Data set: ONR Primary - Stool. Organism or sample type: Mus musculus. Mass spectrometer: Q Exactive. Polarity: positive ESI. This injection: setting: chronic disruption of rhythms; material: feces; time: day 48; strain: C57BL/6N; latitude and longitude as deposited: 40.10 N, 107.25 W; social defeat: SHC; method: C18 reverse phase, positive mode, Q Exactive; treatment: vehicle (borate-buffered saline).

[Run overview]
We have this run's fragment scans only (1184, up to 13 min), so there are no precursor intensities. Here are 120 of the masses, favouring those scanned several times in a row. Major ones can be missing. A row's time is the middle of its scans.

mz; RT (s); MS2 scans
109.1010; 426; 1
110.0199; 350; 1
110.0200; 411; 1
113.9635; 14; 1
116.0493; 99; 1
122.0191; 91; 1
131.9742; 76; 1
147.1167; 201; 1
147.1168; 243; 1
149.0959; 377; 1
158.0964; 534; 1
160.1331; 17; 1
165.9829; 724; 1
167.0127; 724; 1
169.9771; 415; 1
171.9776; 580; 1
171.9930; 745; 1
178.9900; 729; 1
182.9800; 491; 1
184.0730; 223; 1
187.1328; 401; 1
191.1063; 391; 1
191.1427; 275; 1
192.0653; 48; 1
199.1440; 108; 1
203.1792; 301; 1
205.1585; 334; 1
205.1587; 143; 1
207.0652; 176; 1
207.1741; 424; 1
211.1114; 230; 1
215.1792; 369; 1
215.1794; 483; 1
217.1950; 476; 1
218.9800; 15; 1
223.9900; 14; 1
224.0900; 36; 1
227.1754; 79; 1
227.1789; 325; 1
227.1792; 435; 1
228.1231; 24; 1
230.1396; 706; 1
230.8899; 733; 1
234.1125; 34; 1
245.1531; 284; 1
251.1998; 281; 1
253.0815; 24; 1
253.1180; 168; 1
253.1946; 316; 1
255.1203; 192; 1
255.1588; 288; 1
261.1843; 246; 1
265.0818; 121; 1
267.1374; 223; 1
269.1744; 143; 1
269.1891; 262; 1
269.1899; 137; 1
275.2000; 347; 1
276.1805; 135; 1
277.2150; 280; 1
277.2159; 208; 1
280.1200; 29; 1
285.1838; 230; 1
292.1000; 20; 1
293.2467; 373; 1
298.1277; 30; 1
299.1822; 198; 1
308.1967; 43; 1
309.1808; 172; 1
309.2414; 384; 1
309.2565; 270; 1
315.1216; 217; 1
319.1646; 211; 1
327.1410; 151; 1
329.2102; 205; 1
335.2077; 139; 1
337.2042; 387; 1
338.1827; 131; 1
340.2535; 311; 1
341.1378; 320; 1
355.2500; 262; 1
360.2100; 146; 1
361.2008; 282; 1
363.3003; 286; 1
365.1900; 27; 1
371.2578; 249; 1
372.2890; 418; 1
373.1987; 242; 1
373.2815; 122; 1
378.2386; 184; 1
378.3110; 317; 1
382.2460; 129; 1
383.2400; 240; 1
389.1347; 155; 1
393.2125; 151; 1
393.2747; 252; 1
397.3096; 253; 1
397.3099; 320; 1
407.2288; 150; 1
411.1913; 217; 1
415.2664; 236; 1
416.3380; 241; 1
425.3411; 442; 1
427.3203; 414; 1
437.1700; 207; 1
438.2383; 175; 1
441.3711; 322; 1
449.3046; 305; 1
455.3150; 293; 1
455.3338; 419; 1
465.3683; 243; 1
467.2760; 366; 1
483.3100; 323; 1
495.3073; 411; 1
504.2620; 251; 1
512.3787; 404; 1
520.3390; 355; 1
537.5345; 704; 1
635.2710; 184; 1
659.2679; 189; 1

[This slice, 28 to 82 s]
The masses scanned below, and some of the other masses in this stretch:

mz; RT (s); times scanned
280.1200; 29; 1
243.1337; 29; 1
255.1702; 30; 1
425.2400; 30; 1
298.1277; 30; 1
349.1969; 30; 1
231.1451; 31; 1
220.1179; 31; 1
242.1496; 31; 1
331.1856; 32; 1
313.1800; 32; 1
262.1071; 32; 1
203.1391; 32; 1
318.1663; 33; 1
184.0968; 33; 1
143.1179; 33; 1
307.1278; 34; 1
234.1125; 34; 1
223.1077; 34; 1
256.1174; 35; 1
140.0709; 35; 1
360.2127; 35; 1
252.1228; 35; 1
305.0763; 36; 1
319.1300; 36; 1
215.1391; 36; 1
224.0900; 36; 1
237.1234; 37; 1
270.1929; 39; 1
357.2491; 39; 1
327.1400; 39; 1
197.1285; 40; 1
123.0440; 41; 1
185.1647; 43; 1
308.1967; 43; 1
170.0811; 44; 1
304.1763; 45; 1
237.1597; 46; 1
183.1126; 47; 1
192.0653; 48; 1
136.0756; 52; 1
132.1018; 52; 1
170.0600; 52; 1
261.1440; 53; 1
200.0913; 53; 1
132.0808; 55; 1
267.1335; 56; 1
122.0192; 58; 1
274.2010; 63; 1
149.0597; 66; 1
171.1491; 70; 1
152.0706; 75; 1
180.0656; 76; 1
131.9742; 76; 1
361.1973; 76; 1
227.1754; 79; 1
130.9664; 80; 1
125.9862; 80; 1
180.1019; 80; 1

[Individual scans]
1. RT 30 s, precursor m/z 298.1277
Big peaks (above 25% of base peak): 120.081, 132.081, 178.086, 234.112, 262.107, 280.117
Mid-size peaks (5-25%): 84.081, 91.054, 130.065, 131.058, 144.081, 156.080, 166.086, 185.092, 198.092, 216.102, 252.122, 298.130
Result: Fragment formulas: 280.117 C14H18NO5+, 262.107 C14H16NO4+, 234.112 C13H16NO3+, 132.081 C9H10N+. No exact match. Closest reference: a known compound, O=CC(NC(Cc1ccccc1)C(=O)O)C(O)C(O)C(O)CO ([M+H]+ 328.1391), shifted by -30.0106 (-CH2O). Formula C14H19NO6, [M+H]+. The scaffold is a hypothesis.

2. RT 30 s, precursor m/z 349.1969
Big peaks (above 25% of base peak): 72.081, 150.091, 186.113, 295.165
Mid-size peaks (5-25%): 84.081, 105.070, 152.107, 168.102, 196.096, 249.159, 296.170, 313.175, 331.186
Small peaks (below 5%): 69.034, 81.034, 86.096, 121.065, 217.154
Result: Assigned product ions: 295.165 C15H23N2O4+, 186.113 C9H16NO3+, 152.107 C9H14NO+, 150.091 C9H12NO+, 105.070 C8H9+, 72.081 C4H10N+. C15H29N2O7+; most likely C15H28N2O7 as [M+H]+. No structure assigned.

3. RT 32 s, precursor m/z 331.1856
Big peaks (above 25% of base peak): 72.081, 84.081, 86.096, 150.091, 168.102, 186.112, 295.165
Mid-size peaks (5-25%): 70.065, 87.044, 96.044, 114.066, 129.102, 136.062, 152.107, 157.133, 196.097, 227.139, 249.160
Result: Elutes with scan 2, and together they fit one molecule, C15H28N2O7, as [M+H]+ there and [M+H-H2O]+ here. The ion is then C15H27N2O6+.

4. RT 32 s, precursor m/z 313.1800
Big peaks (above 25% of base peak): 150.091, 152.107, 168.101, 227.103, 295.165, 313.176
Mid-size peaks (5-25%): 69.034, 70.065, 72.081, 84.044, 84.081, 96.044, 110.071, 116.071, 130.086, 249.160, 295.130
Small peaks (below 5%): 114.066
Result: Low-mass fragments fit 152.107 C9H14NO+, 150.091 C9H12NO+, 84.081 C5H10N+, 72.081 C4H10N+, 70.065 C4H8N+. Often a marker: 84.081 (lysine or pipecolate immonium), 70.065 (proline immonium); isomers are possible.

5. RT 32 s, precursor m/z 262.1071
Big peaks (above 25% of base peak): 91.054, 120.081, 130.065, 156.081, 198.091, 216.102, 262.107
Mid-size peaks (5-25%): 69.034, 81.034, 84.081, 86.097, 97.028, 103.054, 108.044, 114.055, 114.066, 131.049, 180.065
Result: Comes out with scan 1, and together they fit one molecule, C14H19NO6, as [M+H]+ there and [M+H-2H2O]+ here. That would make the ion C14H16NO4+.

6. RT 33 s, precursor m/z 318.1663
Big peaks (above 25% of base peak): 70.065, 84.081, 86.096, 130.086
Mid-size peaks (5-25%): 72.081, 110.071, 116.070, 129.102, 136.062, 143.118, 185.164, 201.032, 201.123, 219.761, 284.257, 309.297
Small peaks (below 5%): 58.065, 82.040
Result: Fragments: 86.096 C5H12N+, 84.081 C5H10N+. C13H24N3O6+; most likely C13H23N3O6 as [M+H]+. No structure assigned.

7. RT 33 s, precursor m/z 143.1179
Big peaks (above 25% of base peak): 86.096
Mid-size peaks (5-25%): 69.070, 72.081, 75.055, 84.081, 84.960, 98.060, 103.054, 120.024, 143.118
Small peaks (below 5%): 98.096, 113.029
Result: Fragment formulas: 86.096 C5H12N+, 84.081 C5H10N+, 75.055 C2H7N2O+, 69.070 C5H9+. C7H15N2O+; most likely C7H14N2O as [M+H]+. No structure assigned.

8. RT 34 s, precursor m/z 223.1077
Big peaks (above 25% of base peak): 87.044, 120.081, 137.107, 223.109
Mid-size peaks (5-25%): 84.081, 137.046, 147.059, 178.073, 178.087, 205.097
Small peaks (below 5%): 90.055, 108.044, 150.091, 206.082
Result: C11H15N2O3+; most likely C11H14N2O3 as [M+H]+. No structure assigned.

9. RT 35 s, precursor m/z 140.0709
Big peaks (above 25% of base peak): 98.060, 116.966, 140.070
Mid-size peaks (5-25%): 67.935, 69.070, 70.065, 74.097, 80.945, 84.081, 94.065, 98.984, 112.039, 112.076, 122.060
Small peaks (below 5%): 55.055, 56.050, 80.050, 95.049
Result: Fragments: 122.060 C7H8NO+, 112.076 C6H10NO+, 98.060 C5H8NO+, 70.065 C4H8N+. The ion is C7H10NO2+.

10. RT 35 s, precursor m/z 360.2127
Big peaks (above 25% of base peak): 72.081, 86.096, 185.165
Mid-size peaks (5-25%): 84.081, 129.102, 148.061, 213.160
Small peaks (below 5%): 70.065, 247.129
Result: Peaks explained: 213.160 C11H21N2O2+, 185.165 C10H21N2O+, 148.061 C5H10NO4+, 86.096 C5H12N+, 84.081 C5H10N+, 72.081 C4H10N+. C16H30N3O6+; most likely C16H29N3O6 as [M+H]+. No structure assigned.
Possible structures for C16H29N3O6 [M+H]+ (probability):
- 0.48 Ile-Val-Glu, CCC(C)C(N)C(=O)NC(C(=O)NC(CCC(=O)O)C(=O)O)C(C)C
- 0.06 Leu-Val-Glu, CC(C)CC(N)C(=O)NC(C(=O)NC(CCC(=O)O)C(=O)O)C(C)C
- 0.04 Val-Ile-Glu, CCC(C)C(NC(=O)C(N)C(C)C)C(=O)NC(CCC(=O)O)C(=O)O
- 0.42 other

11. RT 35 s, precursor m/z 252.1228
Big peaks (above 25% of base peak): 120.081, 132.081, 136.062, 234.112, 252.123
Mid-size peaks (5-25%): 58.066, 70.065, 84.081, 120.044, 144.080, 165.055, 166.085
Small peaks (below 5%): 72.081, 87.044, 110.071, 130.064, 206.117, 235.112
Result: Assigned ions: 234.112 C13H16NO3+, 132.081 C9H10N+, 120.081 C8H10N+. C13H18NO4+; most likely C13H17NO4 as [M+H]+. No structure assigned.

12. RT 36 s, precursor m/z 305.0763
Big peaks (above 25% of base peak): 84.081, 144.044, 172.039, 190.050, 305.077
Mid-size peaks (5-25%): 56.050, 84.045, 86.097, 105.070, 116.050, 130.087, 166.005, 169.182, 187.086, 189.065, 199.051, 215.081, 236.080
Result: Assigned ions: 190.050 C10H8NO3+, 172.039 C10H6NO2+. C14H13N2O6+; most likely C14H12N2O6 as [M+H]+. No structure assigned.
Possible structures for C14H12N2O6 [M+H]+ (probability):
- 0.17 2-(2-oxo-1,2-dihydroquinoline-4-carboxamido)succinic acid, O=C(O)CC(NC(=O)c1cc(O)nc2ccccc12)C(=O)O
- 0.83 other

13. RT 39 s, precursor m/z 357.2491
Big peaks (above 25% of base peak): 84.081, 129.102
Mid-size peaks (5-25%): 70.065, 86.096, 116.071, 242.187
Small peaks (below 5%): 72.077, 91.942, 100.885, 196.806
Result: Assigned product ions: 129.102 C6H13N2O+, 116.071 C5H10NO2+, 86.096 C5H12N+, 84.081 C5H10N+. [M+H]+ of C17H32N4O4; a weak lead is Lys-Leu-Pro, CC(C)CC(NC(=O)C(N)CCCCN)C(=O)N1CCCC1C(=O)O or something close to it.
Possible structures for C17H32N4O4 [M+H]+ (probability):
- 0.22 Lys-Leu-Pro, CC(C)CC(NC(=O)C(N)CCCCN)C(=O)N1CCCC1C(=O)O
- 0.15 Lys-Ile-Pro, CCC(C)C(NC(=O)C(N)CCCCN)C(=O)N1CCCC1C(=O)O
- 0.63 other

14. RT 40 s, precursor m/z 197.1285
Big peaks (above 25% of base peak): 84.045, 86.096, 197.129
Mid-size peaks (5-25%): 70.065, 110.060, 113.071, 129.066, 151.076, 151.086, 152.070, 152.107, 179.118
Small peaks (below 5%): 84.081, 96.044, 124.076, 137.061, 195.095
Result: Fragments: 86.096 C5H12N+, 84.045 C4H6NO+. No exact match. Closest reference: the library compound, C=CC=CC(=O)NCCCCCN ([M+H]+ 183.1492), shifted by +13.9793 (+O -H2). Formula C10H16N2O2, [M+H]+. Most simply CH2 oxidized to a carbonyl, position undetermined. The link is tentative.

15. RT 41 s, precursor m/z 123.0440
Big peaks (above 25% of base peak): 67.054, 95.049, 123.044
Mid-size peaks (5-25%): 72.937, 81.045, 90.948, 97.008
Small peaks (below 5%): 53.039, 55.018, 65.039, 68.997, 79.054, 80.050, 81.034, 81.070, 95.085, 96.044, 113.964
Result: Assigned product ions: 95.049 C6H7O+, 68.997 C3HO2+, 67.054 C5H7+, 65.039 C5H5+, 55.018 C3H3O+, 53.039 C4H5+. The ion is C7H7O2+.

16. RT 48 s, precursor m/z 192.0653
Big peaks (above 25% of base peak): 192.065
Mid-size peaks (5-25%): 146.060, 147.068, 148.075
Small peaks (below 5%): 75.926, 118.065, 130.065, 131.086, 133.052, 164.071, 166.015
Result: Fragment formulas: 148.075 C9H10NO+, 146.060 C9H8NO+, 118.065 C8H8N+. C10H10NO3+; most likely C10H9NO3 as [M+H]+. No structure assigned.

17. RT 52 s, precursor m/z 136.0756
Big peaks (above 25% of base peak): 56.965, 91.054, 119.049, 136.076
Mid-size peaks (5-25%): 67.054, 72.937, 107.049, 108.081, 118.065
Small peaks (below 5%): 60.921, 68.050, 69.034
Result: Assigned ions: 119.049 C8H7O+, 91.054 C7H7+. The ion is C8H10NO+.

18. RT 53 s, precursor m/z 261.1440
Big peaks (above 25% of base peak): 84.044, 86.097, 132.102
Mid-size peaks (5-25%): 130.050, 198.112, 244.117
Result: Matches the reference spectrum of gamma-Glutamylleucine. Formula C11H20N2O5, ion [M+H]+, structure CC(C)CC(N=C(O)CCC(N)C(=O)O)C(=O)O. No standard was run, so an isomer is possible.

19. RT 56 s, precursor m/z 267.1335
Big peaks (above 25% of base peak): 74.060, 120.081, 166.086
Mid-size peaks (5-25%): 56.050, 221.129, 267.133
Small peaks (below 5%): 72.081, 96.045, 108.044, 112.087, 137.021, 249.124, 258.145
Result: Fragments: 166.086 C9H12NO2+, 74.060 C3H8NO+. C13H18N2O4, seen as [M+H]+. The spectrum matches H-Thr-Phe-OH, CC(O)C(N)C(=O)NC(Cc1ccccc1)C(=O)O (MSI level 2).

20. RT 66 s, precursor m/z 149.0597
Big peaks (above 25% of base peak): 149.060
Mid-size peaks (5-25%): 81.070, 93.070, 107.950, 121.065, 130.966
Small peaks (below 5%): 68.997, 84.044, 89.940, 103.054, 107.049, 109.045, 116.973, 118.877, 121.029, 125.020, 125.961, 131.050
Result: Neutral losses: CO to 121.065, C2H4 to 121.029, C2H2O to 107.049, CH2O2 to 103.054. Fragment formulas: 121.065 C8H9O+, 103.054 C8H7+, 93.070 C7H9+. The ion is C9H9O2+.

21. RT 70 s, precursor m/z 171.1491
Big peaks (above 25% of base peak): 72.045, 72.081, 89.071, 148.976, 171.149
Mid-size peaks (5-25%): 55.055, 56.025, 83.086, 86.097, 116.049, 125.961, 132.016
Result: Fragment formulas: 89.071 C3H9N2O+, 83.086 C6H11+, 72.081 C4H10N+, 72.045 C3H6NO+. C9H19N2O+; most likely C9H18N2O as [M+H]+. No structure assigned.
Possible structures for C9H18N2O [M+H]+ (probability):
- 0.17 3-Cyclohexyl-1,1-dimethylurea, CN(C)C(=O)NC1CCCCC1
- 0.83 other

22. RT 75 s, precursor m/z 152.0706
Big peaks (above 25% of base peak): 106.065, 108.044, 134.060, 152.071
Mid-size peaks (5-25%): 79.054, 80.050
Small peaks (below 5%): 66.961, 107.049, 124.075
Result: Assigned ions: 134.060 C8H8NO+, 108.044 C6H6NO+, 106.065 C7H8N+. The ion is C8H10NO2+. May be an in-source fragment.

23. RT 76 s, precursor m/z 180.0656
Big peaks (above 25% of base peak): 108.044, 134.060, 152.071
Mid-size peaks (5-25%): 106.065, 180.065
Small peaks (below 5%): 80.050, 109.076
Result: Fragments: 152.071 C8H10NO2+, 134.060 C8H8NO+, 108.044 C6H6NO+, 106.065 C7H8N+. The ion is C9H10NO3+.
Possible structures (probability):
- 0.17 2-[2-formyl-5-(hydroxymethyl)pyrrol-1-yl]propanoic acid, CC(C(=O)O)n1c(C=O)ccc1CO as [M+H-H2O]+ (in silico)
- 0.04 CC1C(=O)OCc2ccc(C=O)n21 as [M+H]+
- 0.79 other

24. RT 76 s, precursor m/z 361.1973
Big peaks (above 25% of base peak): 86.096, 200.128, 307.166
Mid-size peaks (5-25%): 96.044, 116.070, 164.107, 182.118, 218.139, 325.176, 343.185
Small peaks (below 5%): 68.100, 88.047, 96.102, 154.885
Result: Neutral losses: 2 H2O to 325.176, 3 H2O to 307.166. Fragments: 307.166 C16H23N2O4+, 200.128 C10H18NO3+, 86.096 C5H12N+. C16H29N2O7+; most likely C16H28N2O7 as [M+H]+. No structure assigned.

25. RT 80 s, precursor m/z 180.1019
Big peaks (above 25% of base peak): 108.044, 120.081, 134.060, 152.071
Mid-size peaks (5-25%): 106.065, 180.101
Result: Assigned ions: 152.071 C8H10NO2+, 134.060 C8H8NO+, 120.081 C8H10N+, 108.044 C6H6NO+, 106.065 C7H8N+. C10H14NO2+; most likely C10H13NO2 as [M+H]+. No structure assigned.
Possible structures for C10H13NO2 [M+H]+ (probability):
- 0.06 N-[4-(2-hydroxyethyl)phenyl]acetamide, CC(=O)Nc1ccc(CCO)cc1
- 0.04 Methyl l-phenylalaninate, COC(=O)C(N)Cc1ccccc1
- 0.90 other

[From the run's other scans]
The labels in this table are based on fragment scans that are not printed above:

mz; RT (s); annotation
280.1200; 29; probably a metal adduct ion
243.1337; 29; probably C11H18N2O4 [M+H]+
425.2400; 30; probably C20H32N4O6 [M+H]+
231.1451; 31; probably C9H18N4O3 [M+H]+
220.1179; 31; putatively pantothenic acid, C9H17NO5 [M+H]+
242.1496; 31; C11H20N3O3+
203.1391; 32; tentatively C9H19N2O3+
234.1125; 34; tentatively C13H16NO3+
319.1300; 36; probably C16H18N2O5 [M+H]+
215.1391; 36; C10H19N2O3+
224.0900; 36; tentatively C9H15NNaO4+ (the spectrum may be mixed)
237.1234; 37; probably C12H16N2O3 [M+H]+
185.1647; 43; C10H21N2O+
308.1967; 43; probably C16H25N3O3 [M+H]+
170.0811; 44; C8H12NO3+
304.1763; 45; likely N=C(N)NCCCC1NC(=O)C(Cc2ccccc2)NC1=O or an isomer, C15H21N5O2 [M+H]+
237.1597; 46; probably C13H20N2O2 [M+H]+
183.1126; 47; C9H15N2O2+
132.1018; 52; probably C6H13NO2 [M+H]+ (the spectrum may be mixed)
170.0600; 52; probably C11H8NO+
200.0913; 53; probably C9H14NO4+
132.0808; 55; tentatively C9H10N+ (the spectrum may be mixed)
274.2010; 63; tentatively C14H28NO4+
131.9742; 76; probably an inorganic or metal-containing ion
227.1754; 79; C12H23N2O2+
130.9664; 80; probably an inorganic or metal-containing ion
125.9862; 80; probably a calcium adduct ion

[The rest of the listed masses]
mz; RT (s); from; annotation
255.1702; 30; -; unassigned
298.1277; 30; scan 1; probably C14H19NO6 [M+H]+
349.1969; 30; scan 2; probably C15H28N2O7 [M+H]+
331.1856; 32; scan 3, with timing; probably [M+H-H2O]+ of the molecule that gives 349.1969 (C15H28N2O7)
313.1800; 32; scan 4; unassigned
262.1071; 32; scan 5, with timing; probably [M+H-2H2O]+ of the molecule that gives 298.1277 (C14H19NO6)
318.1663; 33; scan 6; probably C13H23N3O6 [M+H]+
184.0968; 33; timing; probably [M+H-2H2O]+ of the molecule that gives 220.1179 (putatively pantothenic acid)
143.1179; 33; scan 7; probably C7H14N2O [M+H]+
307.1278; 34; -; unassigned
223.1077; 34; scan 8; probably C11H14N2O3 [M+H]+
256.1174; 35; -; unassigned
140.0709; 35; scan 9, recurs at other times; C7H10NO2+ (perhaps background, or a peak's tail)
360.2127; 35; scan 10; probably C16H29N3O6 [M+H]+
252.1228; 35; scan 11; probably C13H17NO4 [M+H]+
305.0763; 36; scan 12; probably C14H12N2O6 [M+H]+
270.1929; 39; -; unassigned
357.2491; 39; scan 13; tentatively Lys-Leu-Pro or an isomer, C17H32N4O4 [M+H]+
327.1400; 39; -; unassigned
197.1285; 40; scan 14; probably C10H16N2O2 [M+H]+
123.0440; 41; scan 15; C7H7O2+
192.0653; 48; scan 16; probably C10H9NO3 [M+H]+
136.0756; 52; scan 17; C8H10NO+
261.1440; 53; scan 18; putatively gamma-Glutamylleucine or an isomer, C11H20N2O5 [M+H]+
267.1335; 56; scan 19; putatively H-Thr-Phe-OH, C13H18N2O4 [M+H]+
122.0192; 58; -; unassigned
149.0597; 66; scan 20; probably C9H9O2+
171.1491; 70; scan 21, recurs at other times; probably C9H18N2O [M+H]+ (perhaps background, or a peak's tail)
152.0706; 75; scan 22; C8H10NO2+
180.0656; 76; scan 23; C9H10NO3+
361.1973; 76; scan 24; probably C16H28N2O7 [M+H]+
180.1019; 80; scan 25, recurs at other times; probably C10H13NO2 [M+H]+ (perhaps background, or a peak's tail)

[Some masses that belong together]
- At 30 s, 2 masses probably come from one molecule, C14H19NO6: 298.1277 [M+H]+ and 262.1071 [M+H-2H2O]+.
- At 30 s, 2 masses probably come from one molecule, C15H28N2O7: 349.1969 [M+H]+ and 331.1856 [M+H-H2O]+.
- At 31 s, 2 masses probably come from one molecule, putatively pantothenic acid (C9H17NO5): 220.1179 [M+H]+ and 184.0968 [M+H-2H2O]+.